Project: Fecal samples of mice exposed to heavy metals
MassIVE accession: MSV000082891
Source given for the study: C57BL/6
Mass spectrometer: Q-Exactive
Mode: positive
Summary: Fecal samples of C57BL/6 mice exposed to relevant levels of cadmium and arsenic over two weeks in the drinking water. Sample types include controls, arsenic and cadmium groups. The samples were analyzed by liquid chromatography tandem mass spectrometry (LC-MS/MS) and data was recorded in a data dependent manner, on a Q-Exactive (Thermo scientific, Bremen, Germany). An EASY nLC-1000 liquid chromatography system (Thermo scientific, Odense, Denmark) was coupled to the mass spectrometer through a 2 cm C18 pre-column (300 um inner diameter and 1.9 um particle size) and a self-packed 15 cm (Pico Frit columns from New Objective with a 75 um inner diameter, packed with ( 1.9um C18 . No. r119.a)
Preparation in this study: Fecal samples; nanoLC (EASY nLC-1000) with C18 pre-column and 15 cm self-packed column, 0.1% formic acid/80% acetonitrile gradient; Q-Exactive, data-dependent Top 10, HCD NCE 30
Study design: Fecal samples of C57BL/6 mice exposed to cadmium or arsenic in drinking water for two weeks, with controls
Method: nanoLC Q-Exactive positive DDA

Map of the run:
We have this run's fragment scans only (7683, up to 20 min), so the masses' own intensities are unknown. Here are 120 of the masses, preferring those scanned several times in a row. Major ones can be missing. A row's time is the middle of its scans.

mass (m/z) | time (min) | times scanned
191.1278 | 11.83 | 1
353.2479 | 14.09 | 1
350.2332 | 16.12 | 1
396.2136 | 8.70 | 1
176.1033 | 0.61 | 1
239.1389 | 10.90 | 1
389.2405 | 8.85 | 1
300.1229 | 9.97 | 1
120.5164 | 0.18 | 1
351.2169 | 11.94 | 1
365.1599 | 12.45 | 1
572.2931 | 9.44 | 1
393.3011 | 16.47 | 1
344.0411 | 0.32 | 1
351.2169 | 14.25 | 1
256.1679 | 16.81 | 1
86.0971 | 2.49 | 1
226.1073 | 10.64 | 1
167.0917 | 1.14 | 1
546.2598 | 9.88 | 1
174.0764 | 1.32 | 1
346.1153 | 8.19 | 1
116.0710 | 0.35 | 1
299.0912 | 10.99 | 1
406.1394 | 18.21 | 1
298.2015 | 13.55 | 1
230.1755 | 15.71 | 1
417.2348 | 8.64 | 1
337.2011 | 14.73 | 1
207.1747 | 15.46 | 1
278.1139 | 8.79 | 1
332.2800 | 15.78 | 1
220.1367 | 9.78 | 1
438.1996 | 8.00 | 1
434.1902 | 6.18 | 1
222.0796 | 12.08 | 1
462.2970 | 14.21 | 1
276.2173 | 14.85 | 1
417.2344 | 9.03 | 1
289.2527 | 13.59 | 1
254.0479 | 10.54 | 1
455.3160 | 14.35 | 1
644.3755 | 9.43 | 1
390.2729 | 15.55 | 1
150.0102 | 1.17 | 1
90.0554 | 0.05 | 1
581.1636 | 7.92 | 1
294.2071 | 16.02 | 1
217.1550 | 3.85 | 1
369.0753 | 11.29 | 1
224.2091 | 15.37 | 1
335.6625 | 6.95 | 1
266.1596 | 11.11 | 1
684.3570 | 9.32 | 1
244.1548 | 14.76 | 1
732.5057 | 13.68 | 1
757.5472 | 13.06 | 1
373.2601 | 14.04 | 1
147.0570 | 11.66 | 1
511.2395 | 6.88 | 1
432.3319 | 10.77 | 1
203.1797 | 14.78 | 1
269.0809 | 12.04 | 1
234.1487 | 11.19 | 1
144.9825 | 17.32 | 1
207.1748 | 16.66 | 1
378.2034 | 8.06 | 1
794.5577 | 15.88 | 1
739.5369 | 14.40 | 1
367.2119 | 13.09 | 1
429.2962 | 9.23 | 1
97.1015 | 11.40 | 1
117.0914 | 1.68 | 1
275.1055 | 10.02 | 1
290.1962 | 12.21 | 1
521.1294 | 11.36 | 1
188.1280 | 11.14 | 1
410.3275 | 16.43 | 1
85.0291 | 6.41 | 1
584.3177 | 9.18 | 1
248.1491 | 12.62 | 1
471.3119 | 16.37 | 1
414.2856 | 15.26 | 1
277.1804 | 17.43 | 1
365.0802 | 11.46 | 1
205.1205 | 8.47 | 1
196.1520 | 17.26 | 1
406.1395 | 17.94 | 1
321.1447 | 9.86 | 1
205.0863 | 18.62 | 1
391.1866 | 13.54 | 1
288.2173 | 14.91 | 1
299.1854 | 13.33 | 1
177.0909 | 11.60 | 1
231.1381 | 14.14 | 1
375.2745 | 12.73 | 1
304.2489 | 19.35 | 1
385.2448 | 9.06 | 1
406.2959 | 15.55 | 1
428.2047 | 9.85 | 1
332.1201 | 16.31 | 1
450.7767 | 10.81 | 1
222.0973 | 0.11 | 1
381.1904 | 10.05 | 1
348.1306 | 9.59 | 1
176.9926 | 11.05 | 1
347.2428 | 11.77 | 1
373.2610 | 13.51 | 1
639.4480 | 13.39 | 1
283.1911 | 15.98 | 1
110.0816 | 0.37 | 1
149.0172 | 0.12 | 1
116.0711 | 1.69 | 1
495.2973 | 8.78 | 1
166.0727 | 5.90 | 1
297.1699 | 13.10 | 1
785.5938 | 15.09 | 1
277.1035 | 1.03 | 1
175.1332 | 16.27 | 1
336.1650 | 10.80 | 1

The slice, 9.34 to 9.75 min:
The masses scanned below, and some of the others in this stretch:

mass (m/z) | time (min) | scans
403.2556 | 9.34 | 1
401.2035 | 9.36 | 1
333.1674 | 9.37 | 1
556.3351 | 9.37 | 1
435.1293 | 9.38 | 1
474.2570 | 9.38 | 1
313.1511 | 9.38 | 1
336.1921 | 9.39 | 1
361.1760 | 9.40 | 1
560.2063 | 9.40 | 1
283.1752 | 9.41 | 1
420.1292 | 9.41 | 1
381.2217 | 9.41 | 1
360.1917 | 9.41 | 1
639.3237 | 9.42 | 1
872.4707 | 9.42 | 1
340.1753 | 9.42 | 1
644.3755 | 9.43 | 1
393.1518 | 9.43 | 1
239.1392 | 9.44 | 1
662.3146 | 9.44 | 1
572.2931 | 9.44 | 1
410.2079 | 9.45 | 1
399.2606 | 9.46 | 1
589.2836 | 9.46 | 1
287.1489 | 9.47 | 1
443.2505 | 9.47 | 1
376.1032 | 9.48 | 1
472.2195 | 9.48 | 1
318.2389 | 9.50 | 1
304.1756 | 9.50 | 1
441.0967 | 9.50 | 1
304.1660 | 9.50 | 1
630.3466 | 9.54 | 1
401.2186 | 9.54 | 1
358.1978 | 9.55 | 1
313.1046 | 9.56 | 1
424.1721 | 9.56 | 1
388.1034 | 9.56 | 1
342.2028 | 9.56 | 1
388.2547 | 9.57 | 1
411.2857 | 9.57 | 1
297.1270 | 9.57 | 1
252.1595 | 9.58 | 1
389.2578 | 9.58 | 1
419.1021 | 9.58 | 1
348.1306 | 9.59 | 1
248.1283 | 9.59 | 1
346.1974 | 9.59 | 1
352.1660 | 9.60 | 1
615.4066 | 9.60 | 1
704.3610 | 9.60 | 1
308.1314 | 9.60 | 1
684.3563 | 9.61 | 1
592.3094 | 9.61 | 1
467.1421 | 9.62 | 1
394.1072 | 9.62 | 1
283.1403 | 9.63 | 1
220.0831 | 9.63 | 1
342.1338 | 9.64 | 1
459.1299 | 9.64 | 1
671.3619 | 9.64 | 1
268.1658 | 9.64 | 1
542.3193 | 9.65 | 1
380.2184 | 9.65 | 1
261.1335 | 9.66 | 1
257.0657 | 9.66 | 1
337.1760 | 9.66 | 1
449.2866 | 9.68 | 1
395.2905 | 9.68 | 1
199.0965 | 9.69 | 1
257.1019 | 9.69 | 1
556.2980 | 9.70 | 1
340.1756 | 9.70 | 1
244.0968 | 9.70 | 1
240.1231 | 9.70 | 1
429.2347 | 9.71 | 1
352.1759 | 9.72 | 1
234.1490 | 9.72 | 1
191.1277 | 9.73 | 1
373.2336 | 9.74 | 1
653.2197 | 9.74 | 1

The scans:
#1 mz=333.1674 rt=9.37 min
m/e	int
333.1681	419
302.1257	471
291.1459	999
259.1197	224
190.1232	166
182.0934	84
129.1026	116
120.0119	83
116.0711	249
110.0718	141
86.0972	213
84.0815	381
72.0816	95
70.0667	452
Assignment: Losses from the precursor: CH5N to 302.1257. Low-mass fragments fit 116.0711 C5H10NO2+, 86.0972 C5H12N+, 84.0815 C5H10N+, 72.0816 C4H10N+. Commonly read as 86.0972 (leucine or isoleucine immonium), 84.0815 (lysine or pipecolate immonium), though other structures fit.

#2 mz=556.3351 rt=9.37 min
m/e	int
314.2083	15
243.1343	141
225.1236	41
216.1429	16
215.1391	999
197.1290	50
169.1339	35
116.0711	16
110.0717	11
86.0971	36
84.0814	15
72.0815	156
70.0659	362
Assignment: Ion formula probably C26H46N5O8+. Confidence 0.85.
Fragment ions: 70.0659: C4H8N+; 72.0815: C4H10N+; 197.1290: C10H17N2O2+; 215.1391: C10H19N2O3+; 225.1236: C11H17N2O3+; 243.1343: C11H19N2O4+

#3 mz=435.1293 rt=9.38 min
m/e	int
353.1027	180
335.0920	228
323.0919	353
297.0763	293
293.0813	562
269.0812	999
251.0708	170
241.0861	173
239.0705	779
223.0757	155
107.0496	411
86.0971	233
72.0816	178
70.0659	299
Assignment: Low-mass fragments fit 107.0496 C7H7O+, 86.0971 C5H12N+, 72.0816 C4H10N+, 70.0659 C4H8N+. Commonly read as 86.0971 (leucine or isoleucine immonium), 70.0659 (proline immonium), though other structures fit.

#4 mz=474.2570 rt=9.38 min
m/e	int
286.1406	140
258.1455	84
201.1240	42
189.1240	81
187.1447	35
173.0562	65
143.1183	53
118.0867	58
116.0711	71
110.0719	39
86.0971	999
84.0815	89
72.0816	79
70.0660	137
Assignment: C20H36N5O8+; most likely C20H35N5O8 as [M+H]+. No structure assigned. Confidence 0.87.
Fragment ions: 70.0660: C4H8N+; 72.0816: C4H10N+; 84.0815: C5H10N+; 86.0971: C5H12N+; 116.0711: C5H10NO2+; 118.0867: C5H12NO2+; 143.1183: C7H15N2O+; 173.0562: C6H9N2O4+; 189.1240: C8H17N2O3+; 201.1240: C9H17N2O3+; 258.1455: C11H20N3O4+; 286.1406: C12H20N3O5+

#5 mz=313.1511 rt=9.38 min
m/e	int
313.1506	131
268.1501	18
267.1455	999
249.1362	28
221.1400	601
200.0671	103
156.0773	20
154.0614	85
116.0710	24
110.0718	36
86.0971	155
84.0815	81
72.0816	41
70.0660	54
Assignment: Ion formula probably C13H21N4O5+. Confidence 0.68. Class: Carboxylic acids and derivatives.
Fragment ions: 70.0660: C4H8N+; 72.0816: C4H10N+; 84.0815: C5H10N+; 86.0971: C5H12N+; 154.0614: C6H8N3O2+; 200.0671: C7H10N3O4+; 267.1455: C12H19N4O3+ (loss of CH2O2); 313.1506: C13H21N4O5+ (precursor)

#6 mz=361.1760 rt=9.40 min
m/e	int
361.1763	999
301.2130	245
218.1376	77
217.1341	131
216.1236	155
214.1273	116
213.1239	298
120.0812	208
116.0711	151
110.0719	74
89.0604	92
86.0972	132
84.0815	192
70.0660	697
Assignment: C19H25N2O5+; most likely C19H24N2O5 as [M+H]+. No structure assigned. Confidence 0.76.
Fragment ions: 70.0660: C4H8N+; 84.0815: C5H10N+; 86.0972: C5H12N+; 116.0711: C5H10NO2+; 120.0812: C8H10N+; 213.1239: C10H17N2O3+; 216.1236: C10H18NO4+; 217.1341: C13H17N2O+; 361.1763: C19H25N2O5+ (precursor)

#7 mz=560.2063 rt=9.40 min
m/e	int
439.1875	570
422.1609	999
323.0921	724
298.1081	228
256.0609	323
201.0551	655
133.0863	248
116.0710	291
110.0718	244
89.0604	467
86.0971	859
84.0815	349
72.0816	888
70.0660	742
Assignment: Low-mass fragments fit 116.0710 C5H10NO2+, 89.0604 C4H9O2+, 86.0971 C5H12N+, 84.0815 C5H10N+, 72.0816 C4H10N+, 70.0660 C4H8N+. Commonly read as 89.0604 (polyethylene glycol unit), 86.0971 (leucine or isoleucine immonium), 84.0815 (lysine or pipecolate immonium), though other structures fit.

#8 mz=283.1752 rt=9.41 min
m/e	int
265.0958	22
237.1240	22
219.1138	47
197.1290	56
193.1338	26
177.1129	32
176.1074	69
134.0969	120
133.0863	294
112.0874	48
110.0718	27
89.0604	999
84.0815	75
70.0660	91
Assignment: Tentatively Hexaethylene glycol, OCCOCCOCCOCCOCCOCCO (C12H26O7, [M+H]+). A better scan would help confirm this. Confidence 0.54.
Fragment ions: 89.0604: C4H9O2+; 133.0863: C6H13O3+
Chance of each structure for C12H26O7 [M+H]+: Hexaethylene glycol, OCCOCCOCCOCCOCCOCCO: 0.54; something else: 0.46

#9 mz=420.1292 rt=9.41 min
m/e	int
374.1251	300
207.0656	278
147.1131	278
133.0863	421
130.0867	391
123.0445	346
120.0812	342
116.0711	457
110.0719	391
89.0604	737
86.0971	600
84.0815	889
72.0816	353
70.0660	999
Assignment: Losses from the precursor: CH2O2 to 374.1251. Low-mass fragments fit 147.1131 C6H15N2O2+, 120.0812 C8H10N+, 116.0711 C5H10NO2+, 89.0604 C4H9O2+, 86.0971 C5H12N+, 84.0815 C5H10N+, 72.0816 C4H10N+, 70.0660 C4H8N+. Commonly read as 120.0812 (phenylalanine immonium), 89.0604 (polyethylene glycol unit), 86.0971 (leucine or isoleucine immonium), though other structures fit.

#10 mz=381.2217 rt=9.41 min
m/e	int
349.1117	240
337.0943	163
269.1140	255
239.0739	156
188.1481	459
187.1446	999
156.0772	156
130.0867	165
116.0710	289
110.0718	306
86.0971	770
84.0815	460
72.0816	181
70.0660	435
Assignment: C19H30N3O5+; most likely C19H29N3O5 as [M+H]+. No structure assigned. What was isolated is the M+1 isotope of that ion. Confidence 0.81.

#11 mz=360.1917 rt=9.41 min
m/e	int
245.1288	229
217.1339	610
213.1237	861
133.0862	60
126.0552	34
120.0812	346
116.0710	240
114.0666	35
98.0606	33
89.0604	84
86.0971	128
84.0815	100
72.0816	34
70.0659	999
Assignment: Likely Phe-Pro-Pro, NC(Cc1ccccc1)C(=O)N1CCCC1C(=O)N1CCCC1C(=O)O or a close isomer (C19H25N3O4, [M+H]+). Confidence 0.72. Class: Polypeptides.
Fragment ions: 70.0659: C4H8N+; 84.0815: C5H10N+; 86.0971: C5H12N+; 116.0710: C5H10NO2+; 120.0812: C8H10N+; 213.1237: C10H17N2O3+; 217.1339: C13H17N2O+; 245.1288: C14H17N2O2+

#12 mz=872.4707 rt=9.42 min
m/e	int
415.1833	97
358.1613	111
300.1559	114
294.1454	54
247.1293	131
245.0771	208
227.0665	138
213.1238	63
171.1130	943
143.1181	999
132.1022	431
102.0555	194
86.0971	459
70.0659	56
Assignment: Low-mass fragments fit 102.0555 C4H8NO2+, 86.0971 C5H12N+, 70.0659 C4H8N+. Commonly read as 86.0971 (leucine or isoleucine immonium), though other structures fit.

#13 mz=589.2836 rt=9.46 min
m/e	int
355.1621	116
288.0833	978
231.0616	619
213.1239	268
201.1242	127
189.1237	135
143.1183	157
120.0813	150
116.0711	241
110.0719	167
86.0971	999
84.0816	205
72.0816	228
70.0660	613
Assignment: Low-mass fragments fit 120.0813 C8H10N+, 116.0711 C5H10NO2+, 86.0971 C5H12N+, 84.0816 C5H10N+, 72.0816 C4H10N+, 70.0660 C4H8N+. Commonly read as 120.0813 (phenylalanine immonium), 86.0971 (leucine or isoleucine immonium), 84.0816 (lysine or pipecolate immonium), though other structures fit.

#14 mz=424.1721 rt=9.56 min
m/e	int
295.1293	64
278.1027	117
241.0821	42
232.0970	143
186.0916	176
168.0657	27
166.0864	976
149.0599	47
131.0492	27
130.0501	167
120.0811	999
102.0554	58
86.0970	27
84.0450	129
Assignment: C19H26N3O8+; most likely C19H25N3O8 as [M+H]+. No structure assigned. Confidence 1.00. Class: Carboxylic acids and derivatives.
Fragment ions: 84.0450: C4H6NO+; 102.0554: C4H8NO2+; 120.0811: C8H10N+; 130.0501: C5H8NO3+; 149.0599: C9H9O2+; 166.0864: C9H12NO2+; 186.0916: C12H12NO+; 232.0970: C13H14NO3+; 241.0821: C10H13N2O5+; 278.1027: C14H16NO5+; 295.1293: C14H19N2O5+
Chance of each structure for C19H25N3O8 [M+H]+: NC(CCC(=O)NC(CCC(=O)NC(Cc1ccccc1)C(=O)O)C(=O)O)C(=O)O (in silico): 0.17; NC(CCC(=O)NC(CCC(=O)O)C(=O)NC(Cc1ccccc1)C(=O)O)C(=O)O (in silico): 0.03; something else: 0.80

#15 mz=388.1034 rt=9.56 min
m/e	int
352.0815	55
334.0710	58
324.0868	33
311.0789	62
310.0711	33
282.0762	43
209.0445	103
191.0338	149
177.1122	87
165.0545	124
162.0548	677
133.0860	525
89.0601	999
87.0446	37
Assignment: Ion formula probably C19H18NO8+. Confidence 0.51.
Fragment ions: 89.0601: C4H9O2+; 162.0548: C9H8NO2+; 165.0545: C9H9O3+; 191.0338: C10H7O4+; 209.0445: C10H9O5+; 282.0762: C16H12NO4+; 311.0789: C14H15O8+ (loss of C5H3N); 334.0710: C19H12NO5+ (loss of 3 H2O); 352.0815: C19H14NO6+ (loss of 2 H2O)

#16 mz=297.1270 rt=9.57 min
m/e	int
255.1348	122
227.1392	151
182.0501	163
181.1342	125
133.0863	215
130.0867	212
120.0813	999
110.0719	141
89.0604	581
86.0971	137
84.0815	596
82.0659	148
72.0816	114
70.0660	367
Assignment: C14H21N2O3S+; most likely C14H20N2O3S as [M+H]+. No structure assigned. Confidence 0.83.
Fragment ions: 70.0660: C4H8N+; 72.0816: C4H10N+; 82.0659: C5H8N+; 84.0815: C5H10N+; 86.0971: C5H12N+; 120.0813: C8H10N+; 130.0867: C6H12NO2+; 181.1342: C10H17N2O+; 227.1392: C11H19N2O3+ (loss of C3H2S)

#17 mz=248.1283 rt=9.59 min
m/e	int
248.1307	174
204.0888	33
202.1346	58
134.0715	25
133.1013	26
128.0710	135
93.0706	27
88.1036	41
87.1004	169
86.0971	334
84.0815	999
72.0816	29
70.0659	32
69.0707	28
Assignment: Composition C14H18NO3+; not identified further. Confidence 0.99.
Fragment ions: 84.0815: C5H10N+; 86.0971: C5H12N+; 128.0710: C6H10NO2+; 248.1307: C14H18NO3+ (precursor)

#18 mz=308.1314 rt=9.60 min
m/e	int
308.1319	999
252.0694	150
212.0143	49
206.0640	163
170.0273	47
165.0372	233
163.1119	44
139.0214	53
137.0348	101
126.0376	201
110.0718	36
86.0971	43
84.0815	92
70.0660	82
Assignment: Formula only (level 4): C16H21NO3S, [M+H]+.
Fragment ions: 70.0660: C4H8N+; 84.0815: C5H10N+; 86.0971: C5H12N+; 126.0376: C6H8NS+; 139.0214: C7H7OS+; 163.1119: C11H15O+; 165.0372: C9H9OS+; 170.0273: C7H8NO2S+; 206.0640: C11H12NOS+; 252.0694: C12H14NO3S+ (loss of C4H8); 308.1319: C16H22NO3S+ (precursor)

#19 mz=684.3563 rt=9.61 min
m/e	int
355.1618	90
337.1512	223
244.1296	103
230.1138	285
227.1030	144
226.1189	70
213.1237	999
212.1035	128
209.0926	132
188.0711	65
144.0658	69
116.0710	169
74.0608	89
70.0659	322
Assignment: C30H50N7O11+; most likely C30H49N7O11 as [M+H]+. No structure assigned. Confidence 0.93. Class: Carboxylic acids and derivatives.
Fragment ions: 70.0659: C4H8N+; 74.0608: C3H8NO+; 116.0710: C5H10NO2+; 144.0658: C6H10NO3+; 188.0711: C11H10NO2+; 209.0926: C10H13N2O3+; 212.1035: C9H14N3O3+; 213.1237: C10H17N2O3+; 226.1189: C10H16N3O3+; 227.1030: C10H15N2O4+; 230.1138: C9H16N3O4+; 244.1296: C10H18N3O4+

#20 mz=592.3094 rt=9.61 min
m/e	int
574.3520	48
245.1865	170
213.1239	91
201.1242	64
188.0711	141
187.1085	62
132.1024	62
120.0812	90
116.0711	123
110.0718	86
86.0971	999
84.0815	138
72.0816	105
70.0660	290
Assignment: Low-mass fragments fit 120.0812 C8H10N+, 116.0711 C5H10NO2+, 86.0971 C5H12N+, 84.0815 C5H10N+, 72.0816 C4H10N+, 70.0660 C4H8N+. Commonly read as 70.0660 (proline immonium), though other structures fit.

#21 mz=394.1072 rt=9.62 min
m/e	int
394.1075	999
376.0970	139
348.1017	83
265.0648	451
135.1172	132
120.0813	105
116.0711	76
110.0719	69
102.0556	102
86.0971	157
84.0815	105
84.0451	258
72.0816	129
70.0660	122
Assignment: Ion formula probably C17H20N3O6S+. Confidence 0.56.
Fragment ions: 70.0660: C4H8N+; 72.0816: C4H10N+; 84.0451: C4H6NO+; 84.0815: C5H10N+; 86.0971: C5H12N+; 102.0556: C4H8NO2+; 110.0719: C5H8N3+; 116.0711: C5H10NO2+; 120.0813: C8H10N+; 135.1172: C10H15+; 265.0648: C12H13N2O3S+; 348.1017: C16H18N3O4S+ (loss of CH2O2); 376.0970: C17H18N3O5S+ (loss of H2O); 394.1075: C17H20N3O6S+ (precursor)

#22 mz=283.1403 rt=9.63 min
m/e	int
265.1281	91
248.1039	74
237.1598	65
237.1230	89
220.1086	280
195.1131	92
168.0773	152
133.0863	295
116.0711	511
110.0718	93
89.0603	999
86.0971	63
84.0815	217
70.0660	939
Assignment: Composition C12H19N4O4+; not identified further. Confidence 0.93. Class: Carboxylic acids and derivatives.
Fragment ions: 70.0660: C4H8N+; 84.0815: C5H10N+; 86.0971: C5H12N+; 89.0603: C4H9O2+; 110.0718: C5H8N3+; 116.0711: C5H10NO2+; 133.0863: C6H13O3+; 168.0773: C7H10N3O2+; 195.1131: C10H15N2O2+ (loss of C2H4N2O2); 220.1086: C11H14N3O2+ (loss of CH5NO2); 248.1039: C12H14N3O3+ (loss of H2O + NH3)

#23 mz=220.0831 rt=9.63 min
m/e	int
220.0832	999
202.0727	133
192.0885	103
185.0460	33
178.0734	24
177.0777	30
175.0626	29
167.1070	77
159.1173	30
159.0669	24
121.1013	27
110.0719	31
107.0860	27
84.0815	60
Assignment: C9H10N5O2+; most likely C9H9N5O2 as [M+H]+. No structure assigned. Confidence 0.92. Class: Pteridines and derivatives.
Fragment ions: 110.0719: C5H8N3+; 159.0669: C8H7N4+ (loss of CH3NO2); 175.0626: C8H7N4O+ (loss of CH3NO); 177.0777: C8H9N4O+ (loss of HNCO); 178.0734: C7H8N5O+ (loss of C2H2O); 185.0460: C9H5N4O+ (loss of H2O + NH3); 192.0885: C8H10N5O+ (loss of CO); 202.0727: C9H8N5O+ (loss of H2O); 220.0832: C9H10N5O2+ (precursor)
Chance of each structure for C9H9N5O2 [M+H]+: 2-amino-6-propanoyl-3H-pteridin-4-one, CCC(=O)c1cnc2nc(N)[nH]c(=O)c2n1: 0.30; 2-amino-7-propanoyl-3H-pteridin-4-one, CCC(=O)c1cnc2c(=O)[nH]c(N)nc2n1: 0.04; Nc1nc2n[nH]c(CC#CCO)c2c(=O)[nH]1: 0.04; 2-amino-6-[(E)-prop-1-enyl]-3,8-dihydropteridine-4,7-dione, CC=Cc1nc2c(=O)[nH]c(N)nc2[nH]c1=O: 0.04; something else: 0.58

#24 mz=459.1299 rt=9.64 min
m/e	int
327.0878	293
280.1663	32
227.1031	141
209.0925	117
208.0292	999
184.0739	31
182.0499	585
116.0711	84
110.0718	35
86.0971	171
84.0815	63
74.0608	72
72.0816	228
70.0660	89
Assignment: C16H23N6O8S+; most likely C16H22N6O8S as [M+H]+. No structure assigned. Confidence 0.95. Class: Purine nucleosides.
Fragment ions: 70.0660: C4H8N+; 72.0816: C4H10N+; 74.0608: C3H8NO+; 84.0815: C5H10N+; 86.0971: C5H12N+; 116.0711: C5H10NO2+; 209.0925: C10H13N2O3+; 227.1031: C10H15N2O4+
Chance of each structure for C16H22N6O8S [M+H]+: CSc1nc(NC(=O)NC(C(=O)O)C(C)O)c2ncn(C3OC(CO)C(O)C3O)c2n1: 0.44; CSc1nc(N(C(N)=O)C(C(=O)O)C(C)O)c2ncn(C3OC(CO)C(O)C3O)c2n1: 0.04; something else: 0.52

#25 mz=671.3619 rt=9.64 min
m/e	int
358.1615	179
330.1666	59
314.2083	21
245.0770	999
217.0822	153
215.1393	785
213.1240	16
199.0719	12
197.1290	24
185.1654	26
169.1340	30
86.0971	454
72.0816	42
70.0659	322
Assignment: Composition C30H51N6O11+; not identified further. Confidence 0.96. Class: Polypeptides.
Fragment ions: 70.0659: C4H8N+; 72.0816: C4H10N+; 86.0971: C5H12N+; 215.1393: C10H19N2O3+; 217.0822: C8H13N2O5+; 245.0770: C9H13N2O6+; 330.1666: C14H24N3O6+

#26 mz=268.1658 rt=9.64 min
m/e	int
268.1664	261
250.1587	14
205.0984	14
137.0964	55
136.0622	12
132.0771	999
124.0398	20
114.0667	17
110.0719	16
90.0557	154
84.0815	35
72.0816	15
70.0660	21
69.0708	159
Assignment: Composition C13H22N3O3+; not identified further. Confidence 0.97. Class: Carboxylic acids and derivatives.
Fragment ions: 69.0708: C5H9+; 90.0557: C3H8NO2+; 132.0771: C4H10N3O2+; 137.0964: C9H13O+; 268.1664: C13H22N3O3+ (precursor)

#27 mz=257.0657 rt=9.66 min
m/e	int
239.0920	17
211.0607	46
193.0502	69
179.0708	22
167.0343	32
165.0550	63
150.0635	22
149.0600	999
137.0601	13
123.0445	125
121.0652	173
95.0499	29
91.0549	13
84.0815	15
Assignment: C11H13O7+; most likely C11H12O7 as [M+H]+. No structure assigned. Confidence 0.73.
Fragment ions: 121.0652: C8H9O+; 123.0445: C7H7O2+; 149.0600: C9H9O2+; 165.0550: C9H9O3+ (loss of C2H4O4); 193.0502: C10H9O4+ (loss of CH2O2 + H2O); 211.0607: C10H11O5+ (loss of CH2O2)

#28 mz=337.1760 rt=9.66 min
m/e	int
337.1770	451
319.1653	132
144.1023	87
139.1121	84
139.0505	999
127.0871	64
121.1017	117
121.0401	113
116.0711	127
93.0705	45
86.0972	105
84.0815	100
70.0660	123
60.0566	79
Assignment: C17H25N2O5+; most likely C17H24N2O5 as [M+H]+. No structure assigned. Confidence 0.85.
Fragment ions: 70.0660: C4H8N+; 84.0815: C5H10N+; 86.0972: C5H12N+; 93.0705: C7H9+; 116.0711: C5H10NO2+; 121.0401: C6H5N2O+; 121.1017: C9H13+; 127.0871: C6H11N2O+; 139.0505: C6H7N2O2+; 139.1121: C9H15O+; 144.1023: C7H14NO2+; 319.1653: C17H23N2O4+ (loss of H2O); 337.1770: C17H25N2O5+ (precursor)

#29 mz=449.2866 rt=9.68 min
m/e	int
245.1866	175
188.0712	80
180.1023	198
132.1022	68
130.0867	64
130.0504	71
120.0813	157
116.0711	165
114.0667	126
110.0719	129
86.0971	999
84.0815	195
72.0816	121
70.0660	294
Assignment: Low-mass fragments fit 130.0504 C5H8NO3+, 120.0813 C8H10N+, 116.0711 C5H10NO2+, 114.0667 C4H8N3O+, 86.0971 C5H12N+, 84.0815 C5H10N+, 72.0816 C4H10N+, 70.0660 C4H8N+. Commonly read as 120.0813 (phenylalanine immonium), 84.0815 (lysine or pipecolate immonium), 70.0660 (proline immonium), though other structures fit.

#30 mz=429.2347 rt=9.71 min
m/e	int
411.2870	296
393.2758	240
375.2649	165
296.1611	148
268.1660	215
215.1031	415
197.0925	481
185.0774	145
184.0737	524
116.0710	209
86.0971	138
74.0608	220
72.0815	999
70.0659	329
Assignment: Low-mass fragments fit 116.0710 C5H10NO2+, 86.0971 C5H12N+, 74.0608 C3H8NO+, 72.0815 C4H10N+, 70.0659 C4H8N+. Commonly read as 70.0659 (proline immonium), though other structures fit.

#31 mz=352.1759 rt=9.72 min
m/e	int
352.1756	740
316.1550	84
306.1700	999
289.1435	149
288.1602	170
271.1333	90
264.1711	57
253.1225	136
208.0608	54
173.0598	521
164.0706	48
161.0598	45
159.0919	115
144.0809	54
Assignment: C18H26NO6+; most likely C18H25NO6 as [M+H]+. No structure assigned. Confidence 0.86.
Fragment ions: 144.0809: C10H10N+; 161.0598: C10H9O2+; 164.0706: C9H10NO2+; 173.0598: C11H9O2+; 208.0608: C10H10NO4+; 253.1225: C17H17O2+; 271.1333: C17H19O3+; 288.1602: C17H22NO3+ (loss of CH2O2 + H2O); 289.1435: C17H21O4+ (loss of CH5NO2); 306.1700: C17H24NO4+ (loss of CH2O2); 316.1550: C18H22NO4+ (loss of 2 H2O); 352.1756: C18H26NO6+ (precursor)
Chance of each structure for C18H25NO6 [M+H]+: O=C(O)CCCCCCCC1NC(C(=O)O)Cc2cc(O)c(O)cc21 (in silico): 0.15; something else: 0.85

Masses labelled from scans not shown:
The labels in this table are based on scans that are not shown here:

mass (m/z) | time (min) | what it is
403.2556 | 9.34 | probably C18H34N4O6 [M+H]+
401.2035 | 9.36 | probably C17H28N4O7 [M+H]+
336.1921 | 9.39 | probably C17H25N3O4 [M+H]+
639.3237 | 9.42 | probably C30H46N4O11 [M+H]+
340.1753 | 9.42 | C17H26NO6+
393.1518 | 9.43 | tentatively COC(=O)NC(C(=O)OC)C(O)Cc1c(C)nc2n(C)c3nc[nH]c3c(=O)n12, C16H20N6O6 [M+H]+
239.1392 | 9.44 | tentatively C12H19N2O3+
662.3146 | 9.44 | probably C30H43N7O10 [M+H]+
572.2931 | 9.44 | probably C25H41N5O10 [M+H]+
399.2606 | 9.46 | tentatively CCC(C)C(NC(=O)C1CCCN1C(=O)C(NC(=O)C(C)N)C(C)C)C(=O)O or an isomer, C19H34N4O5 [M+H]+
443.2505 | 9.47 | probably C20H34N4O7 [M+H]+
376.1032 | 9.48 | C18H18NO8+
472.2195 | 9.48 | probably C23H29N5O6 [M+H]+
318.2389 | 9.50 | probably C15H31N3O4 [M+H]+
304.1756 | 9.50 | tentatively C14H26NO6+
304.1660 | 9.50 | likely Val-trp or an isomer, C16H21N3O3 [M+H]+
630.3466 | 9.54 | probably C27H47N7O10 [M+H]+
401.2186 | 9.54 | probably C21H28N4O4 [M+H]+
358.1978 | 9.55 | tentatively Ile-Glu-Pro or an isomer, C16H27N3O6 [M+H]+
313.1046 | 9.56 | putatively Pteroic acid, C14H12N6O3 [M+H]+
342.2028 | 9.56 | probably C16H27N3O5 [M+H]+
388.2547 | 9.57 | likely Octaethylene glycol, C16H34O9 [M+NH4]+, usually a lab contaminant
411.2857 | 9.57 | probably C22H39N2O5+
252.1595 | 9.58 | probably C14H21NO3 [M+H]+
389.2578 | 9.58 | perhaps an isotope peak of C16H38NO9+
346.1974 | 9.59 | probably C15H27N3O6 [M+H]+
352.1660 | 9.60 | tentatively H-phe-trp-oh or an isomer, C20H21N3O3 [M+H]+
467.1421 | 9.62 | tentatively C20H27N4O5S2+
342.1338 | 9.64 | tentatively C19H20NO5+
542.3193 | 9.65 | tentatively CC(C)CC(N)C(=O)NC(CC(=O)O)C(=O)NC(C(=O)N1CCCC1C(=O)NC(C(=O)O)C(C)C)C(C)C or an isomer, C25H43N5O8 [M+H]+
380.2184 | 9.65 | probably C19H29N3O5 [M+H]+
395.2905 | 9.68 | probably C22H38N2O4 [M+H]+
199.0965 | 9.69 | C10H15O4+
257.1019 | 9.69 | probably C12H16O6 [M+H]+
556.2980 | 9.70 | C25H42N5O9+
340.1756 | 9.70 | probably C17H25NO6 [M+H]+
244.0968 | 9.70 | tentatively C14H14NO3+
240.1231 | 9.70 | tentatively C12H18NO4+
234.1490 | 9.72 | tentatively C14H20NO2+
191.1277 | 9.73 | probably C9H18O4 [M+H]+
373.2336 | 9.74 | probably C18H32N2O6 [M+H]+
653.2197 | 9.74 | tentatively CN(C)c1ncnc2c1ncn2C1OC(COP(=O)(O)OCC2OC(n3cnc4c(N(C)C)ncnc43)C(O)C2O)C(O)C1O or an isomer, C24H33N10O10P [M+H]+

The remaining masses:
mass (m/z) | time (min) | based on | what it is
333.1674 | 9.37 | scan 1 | unlabelled
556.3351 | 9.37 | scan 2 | tentatively C26H46N5O8+
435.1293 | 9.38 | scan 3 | unlabelled
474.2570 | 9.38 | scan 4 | probably C20H35N5O8 [M+H]+
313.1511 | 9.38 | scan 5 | tentatively C13H21N4O5+
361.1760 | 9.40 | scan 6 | probably C19H24N2O5 [M+H]+
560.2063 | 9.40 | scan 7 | unlabelled
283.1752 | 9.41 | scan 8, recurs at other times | tentatively Hexaethylene glycol, C12H26O7 [M+H]+, usually a lab contaminant (perhaps background, or a peak's tail)
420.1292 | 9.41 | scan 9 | unlabelled
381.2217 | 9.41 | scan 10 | perhaps an isotope peak of C19H30N3O5+
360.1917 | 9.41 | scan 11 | likely Phe-Pro-Pro or an isomer, C19H25N3O4 [M+H]+
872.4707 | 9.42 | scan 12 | unlabelled
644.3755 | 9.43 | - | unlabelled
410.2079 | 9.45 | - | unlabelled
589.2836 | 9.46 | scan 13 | unlabelled
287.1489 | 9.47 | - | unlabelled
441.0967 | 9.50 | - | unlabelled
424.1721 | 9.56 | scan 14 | probably C19H25N3O8 [M+H]+
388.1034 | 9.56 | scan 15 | tentatively C19H18NO8+
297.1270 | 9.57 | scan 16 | probably C14H20N2O3S [M+H]+
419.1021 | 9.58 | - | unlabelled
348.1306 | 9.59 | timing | probably [M+2Na-H]+ of the molecule that gives 304.1660 (likely Val-trp or an isomer)
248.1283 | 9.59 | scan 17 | C14H18NO3+
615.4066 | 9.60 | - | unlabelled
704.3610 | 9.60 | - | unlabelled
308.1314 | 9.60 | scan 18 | probably C16H21NO3S [M+H]+
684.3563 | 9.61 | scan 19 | probably C30H49N7O11 [M+H]+
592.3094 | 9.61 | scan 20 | unlabelled
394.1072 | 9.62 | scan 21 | tentatively C17H20N3O6S+
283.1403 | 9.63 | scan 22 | C12H19N4O4+
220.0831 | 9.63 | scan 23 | probably C9H9N5O2 [M+H]+
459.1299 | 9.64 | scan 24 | probably C16H22N6O8S [M+H]+
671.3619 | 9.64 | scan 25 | C30H51N6O11+
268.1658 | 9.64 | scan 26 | C13H22N3O3+
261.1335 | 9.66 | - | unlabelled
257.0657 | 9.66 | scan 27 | probably C11H12O7 [M+H]+
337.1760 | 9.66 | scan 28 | probably C17H24N2O5 [M+H]+
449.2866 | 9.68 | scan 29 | unlabelled
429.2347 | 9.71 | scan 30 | unlabelled
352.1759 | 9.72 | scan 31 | probably C18H25NO6 [M+H]+

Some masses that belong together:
- At 9.50 min, 2 masses probably come from one molecule, likely Val-trp or an isomer (C16H21N3O3): 304.1660 [M+H]+ and 348.1306 [M+2Na-H]+.